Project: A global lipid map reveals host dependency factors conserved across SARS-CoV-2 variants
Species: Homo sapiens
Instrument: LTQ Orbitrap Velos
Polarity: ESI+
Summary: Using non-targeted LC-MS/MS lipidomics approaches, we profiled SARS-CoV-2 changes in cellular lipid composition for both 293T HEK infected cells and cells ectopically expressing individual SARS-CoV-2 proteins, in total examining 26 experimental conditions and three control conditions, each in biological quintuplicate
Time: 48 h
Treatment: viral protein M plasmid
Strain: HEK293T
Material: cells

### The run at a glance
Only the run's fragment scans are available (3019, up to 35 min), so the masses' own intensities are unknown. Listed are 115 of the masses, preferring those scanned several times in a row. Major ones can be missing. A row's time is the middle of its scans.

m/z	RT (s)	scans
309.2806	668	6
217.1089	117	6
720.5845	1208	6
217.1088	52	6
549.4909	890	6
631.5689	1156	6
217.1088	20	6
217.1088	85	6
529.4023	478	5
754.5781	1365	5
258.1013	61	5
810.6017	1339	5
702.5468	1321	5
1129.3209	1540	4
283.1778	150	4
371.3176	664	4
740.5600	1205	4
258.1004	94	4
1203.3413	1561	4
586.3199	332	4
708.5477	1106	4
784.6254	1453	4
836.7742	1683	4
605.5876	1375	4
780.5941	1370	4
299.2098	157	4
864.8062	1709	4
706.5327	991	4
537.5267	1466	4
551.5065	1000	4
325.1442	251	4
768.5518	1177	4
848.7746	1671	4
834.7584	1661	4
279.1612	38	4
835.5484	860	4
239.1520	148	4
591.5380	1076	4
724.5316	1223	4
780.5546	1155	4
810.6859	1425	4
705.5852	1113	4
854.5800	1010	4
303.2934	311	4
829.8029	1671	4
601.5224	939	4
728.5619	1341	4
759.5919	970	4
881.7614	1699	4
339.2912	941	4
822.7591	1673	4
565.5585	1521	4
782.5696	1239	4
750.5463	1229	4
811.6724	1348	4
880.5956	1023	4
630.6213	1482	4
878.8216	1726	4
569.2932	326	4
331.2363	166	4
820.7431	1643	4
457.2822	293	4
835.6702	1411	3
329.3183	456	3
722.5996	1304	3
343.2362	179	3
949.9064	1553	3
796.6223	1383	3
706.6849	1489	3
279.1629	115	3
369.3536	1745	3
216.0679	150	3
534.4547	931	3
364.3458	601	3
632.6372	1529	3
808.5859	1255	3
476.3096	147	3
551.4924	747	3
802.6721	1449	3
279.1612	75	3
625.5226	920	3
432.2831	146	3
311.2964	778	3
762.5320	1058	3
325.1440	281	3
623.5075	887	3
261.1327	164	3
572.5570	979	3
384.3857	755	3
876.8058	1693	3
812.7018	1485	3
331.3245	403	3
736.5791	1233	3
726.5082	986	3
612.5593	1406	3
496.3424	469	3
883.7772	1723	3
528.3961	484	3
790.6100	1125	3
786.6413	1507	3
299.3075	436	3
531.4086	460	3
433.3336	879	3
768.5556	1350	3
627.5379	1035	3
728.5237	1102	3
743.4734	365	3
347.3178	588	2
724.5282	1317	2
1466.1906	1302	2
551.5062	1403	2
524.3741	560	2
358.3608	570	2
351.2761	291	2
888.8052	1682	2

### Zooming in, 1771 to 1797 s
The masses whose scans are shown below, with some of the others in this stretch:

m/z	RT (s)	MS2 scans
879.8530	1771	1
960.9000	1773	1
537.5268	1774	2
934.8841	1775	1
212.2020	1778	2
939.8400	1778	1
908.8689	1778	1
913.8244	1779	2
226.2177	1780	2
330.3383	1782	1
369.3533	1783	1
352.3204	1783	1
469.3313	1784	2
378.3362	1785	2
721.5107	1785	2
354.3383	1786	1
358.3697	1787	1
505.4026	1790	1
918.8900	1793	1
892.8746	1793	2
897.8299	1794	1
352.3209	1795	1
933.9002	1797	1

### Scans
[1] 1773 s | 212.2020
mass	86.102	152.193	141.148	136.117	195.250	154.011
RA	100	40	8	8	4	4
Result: Best ion formula, uncertain: C13H26NO+. A better scan would help confirm this. Much of the strong signal is not assigned to this ion.

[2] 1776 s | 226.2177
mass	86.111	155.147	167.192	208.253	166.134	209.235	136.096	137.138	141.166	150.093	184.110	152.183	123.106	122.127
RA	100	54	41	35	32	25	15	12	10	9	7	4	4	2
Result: Best ion formula, uncertain: C14H28NO+. A better scan would help confirm this. Much of the strong signal is not assigned to this ion.

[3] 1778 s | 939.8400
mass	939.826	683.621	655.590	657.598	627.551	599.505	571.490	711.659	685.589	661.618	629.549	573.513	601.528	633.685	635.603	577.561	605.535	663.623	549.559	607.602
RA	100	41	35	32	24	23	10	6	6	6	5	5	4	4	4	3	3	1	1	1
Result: Best ion formula, uncertain: C59H112NaO6+.

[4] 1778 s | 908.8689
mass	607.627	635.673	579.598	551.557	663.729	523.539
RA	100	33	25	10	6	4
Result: The ion is C57H114NO6+.

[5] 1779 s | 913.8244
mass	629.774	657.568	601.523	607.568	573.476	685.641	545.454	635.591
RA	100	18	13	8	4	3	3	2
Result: The ion is C57H110NaO6+. A better scan would help confirm this.

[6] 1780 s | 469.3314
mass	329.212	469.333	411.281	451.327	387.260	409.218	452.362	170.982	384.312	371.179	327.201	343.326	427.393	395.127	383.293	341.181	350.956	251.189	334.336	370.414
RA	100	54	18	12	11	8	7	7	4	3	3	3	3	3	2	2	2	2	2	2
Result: Best ion formula, uncertain: C28H46NaO4+. A better scan would help confirm this.

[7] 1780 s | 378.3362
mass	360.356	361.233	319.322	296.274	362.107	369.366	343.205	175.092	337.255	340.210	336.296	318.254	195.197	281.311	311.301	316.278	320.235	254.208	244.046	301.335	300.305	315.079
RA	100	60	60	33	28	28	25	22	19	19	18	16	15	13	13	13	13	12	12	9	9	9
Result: Best ion formula, uncertain: C22H45NNaO2+. This ion alone may not settle the call. Much of the strong signal is not assigned to this ion.

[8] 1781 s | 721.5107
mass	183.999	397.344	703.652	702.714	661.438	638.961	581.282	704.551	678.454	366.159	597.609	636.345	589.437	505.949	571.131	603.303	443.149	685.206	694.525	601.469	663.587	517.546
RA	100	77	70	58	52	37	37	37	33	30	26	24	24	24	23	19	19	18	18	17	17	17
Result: No confident formula. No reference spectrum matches.

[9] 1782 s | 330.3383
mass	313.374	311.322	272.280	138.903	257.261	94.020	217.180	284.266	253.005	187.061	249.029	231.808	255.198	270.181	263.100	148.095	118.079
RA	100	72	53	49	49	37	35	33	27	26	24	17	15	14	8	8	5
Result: The ion is C20H44NO2+. Much of the strong signal is not assigned to this ion.

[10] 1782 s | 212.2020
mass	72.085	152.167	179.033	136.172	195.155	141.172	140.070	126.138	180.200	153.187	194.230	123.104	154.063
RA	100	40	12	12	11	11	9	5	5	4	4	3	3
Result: The ion is C13H26NO+. A better scan would help confirm this. Much of the strong signal is not assigned to this ion.

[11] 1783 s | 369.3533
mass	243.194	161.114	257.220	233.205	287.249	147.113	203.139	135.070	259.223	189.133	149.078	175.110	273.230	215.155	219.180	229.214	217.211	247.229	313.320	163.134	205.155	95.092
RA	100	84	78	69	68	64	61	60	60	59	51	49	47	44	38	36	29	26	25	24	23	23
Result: The ion is C27H45+. A better scan would help confirm this. Much of the strong signal is not assigned to this ion.

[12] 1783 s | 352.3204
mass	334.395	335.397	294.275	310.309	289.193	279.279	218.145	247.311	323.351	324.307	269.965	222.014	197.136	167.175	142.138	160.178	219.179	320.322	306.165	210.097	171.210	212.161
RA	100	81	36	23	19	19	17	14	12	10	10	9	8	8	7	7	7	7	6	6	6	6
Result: The ion is C20H43NNaO2+. This ion alone may not settle the call. Much of the strong signal is not assigned to this ion.

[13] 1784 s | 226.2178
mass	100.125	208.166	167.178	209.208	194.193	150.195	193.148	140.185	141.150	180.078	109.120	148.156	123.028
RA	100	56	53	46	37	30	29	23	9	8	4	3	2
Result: Best ion formula, uncertain: C14H28NO+. Much of the strong signal is not assigned to this ion.

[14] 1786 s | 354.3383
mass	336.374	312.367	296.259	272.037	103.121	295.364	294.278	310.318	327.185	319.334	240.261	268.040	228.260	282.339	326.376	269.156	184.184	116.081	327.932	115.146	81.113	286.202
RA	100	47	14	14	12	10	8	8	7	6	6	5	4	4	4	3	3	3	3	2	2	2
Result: Best ion formula, uncertain: C22H44NO2+. Much of the strong signal is not assigned to this ion.

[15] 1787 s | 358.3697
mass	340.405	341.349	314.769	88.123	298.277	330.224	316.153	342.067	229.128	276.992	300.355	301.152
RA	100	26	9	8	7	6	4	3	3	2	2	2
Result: Best ion formula, uncertain: C22H48NO2+.

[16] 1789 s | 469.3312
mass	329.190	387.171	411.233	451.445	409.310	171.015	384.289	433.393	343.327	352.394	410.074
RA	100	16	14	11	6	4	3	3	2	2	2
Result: Best ion formula, uncertain: C28H46NaO4+. A better scan would help confirm this. Much of the strong signal is not assigned to this ion.

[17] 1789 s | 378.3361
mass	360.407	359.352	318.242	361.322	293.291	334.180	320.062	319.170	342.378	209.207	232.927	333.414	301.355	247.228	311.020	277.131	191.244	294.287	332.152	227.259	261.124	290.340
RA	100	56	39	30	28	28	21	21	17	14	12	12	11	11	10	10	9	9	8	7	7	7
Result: Best ion formula, uncertain: C22H45NNaO2+. This ion alone may not settle the call. Much of the strong signal is not assigned to this ion.

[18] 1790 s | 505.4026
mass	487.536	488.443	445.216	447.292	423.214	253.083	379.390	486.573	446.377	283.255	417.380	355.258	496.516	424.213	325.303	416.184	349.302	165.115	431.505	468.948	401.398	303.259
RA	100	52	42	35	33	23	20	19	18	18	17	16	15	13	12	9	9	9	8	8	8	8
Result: Best ion formula, uncertain: C30H53N2O4+. A better scan would help confirm this. Much of the strong signal is not assigned to this ion.

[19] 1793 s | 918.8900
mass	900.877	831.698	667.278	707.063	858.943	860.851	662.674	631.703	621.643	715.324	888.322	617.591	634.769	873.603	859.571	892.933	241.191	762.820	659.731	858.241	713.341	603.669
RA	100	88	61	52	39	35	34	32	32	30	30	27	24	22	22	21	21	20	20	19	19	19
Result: C59H116NO5+; most likely C59H115NO5 as [M+H]+. No structure assigned.

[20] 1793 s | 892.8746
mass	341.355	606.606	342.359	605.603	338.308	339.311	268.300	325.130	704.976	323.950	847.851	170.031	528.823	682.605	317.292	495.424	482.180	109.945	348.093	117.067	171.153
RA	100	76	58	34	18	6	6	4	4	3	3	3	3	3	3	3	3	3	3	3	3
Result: Best ion formula, uncertain: C57H114NO5+. A better scan would help confirm this. Much of the strong signal is not assigned to this ion.

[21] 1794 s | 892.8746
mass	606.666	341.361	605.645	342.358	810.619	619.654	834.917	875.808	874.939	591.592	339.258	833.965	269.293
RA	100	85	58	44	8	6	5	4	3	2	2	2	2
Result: Best ion formula, uncertain: C57H114NO5+. A better scan would help confirm this.

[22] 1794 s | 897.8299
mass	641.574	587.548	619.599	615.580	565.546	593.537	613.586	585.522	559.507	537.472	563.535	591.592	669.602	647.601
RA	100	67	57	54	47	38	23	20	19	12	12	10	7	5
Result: Best ion formula, uncertain: C57H110NaO5+. This ion alone may not settle the call.

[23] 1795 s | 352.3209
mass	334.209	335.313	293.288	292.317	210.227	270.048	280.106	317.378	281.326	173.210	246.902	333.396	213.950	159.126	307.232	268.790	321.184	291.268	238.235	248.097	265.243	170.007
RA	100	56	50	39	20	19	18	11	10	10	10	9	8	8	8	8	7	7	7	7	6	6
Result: Best ion formula, uncertain: C20H43NNaO2+. This ion alone may not settle the call. Much of the strong signal is not assigned to this ion.

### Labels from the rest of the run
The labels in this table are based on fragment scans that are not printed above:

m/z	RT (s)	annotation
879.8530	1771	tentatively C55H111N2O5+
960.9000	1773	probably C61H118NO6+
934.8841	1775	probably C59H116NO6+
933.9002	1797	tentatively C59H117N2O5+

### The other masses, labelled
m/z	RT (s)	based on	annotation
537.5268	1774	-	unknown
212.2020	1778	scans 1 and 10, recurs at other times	tentatively C13H26NO+ (the spectrum may be mixed) (perhaps background, or a peak's tail)
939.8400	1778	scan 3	tentatively C59H112NaO6+
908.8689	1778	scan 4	probably C57H114NO6+
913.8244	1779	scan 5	probably C57H110NaO6+
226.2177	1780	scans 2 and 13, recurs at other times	tentatively C14H28NO+ (the spectrum may be mixed) (perhaps background, or a peak's tail)
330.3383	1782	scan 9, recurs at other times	probably C20H44NO2+ (the spectrum may be mixed) (perhaps background, or a peak's tail)
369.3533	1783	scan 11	probably C27H45+ (the spectrum may be mixed)
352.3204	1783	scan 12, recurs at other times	probably C20H43NNaO2+ (the spectrum may be mixed) (perhaps background, or a peak's tail)
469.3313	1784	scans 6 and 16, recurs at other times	tentatively C28H46NaO4+ (perhaps background, or a peak's tail)
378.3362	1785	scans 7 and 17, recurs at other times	tentatively C22H45NNaO2+ (the spectrum may be mixed) (perhaps background, or a peak's tail)
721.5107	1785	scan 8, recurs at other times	unknown (perhaps background, or a peak's tail)
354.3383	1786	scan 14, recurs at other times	tentatively C22H44NO2+ (the spectrum may be mixed) (perhaps background, or a peak's tail)
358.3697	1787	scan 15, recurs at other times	tentatively C22H48NO2+ (perhaps background, or a peak's tail)
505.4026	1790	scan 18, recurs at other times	tentatively C30H53N2O4+ (the spectrum may be mixed) (perhaps background, or a peak's tail)
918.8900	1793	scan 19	probably C59H115NO5 [M+H]+
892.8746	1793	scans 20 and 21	tentatively C57H114NO5+ (the spectrum may be mixed)
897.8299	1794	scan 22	tentatively C57H110NaO5+
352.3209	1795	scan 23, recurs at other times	tentatively C20H43NNaO2+ (the spectrum may be mixed) (perhaps background, or a peak's tail)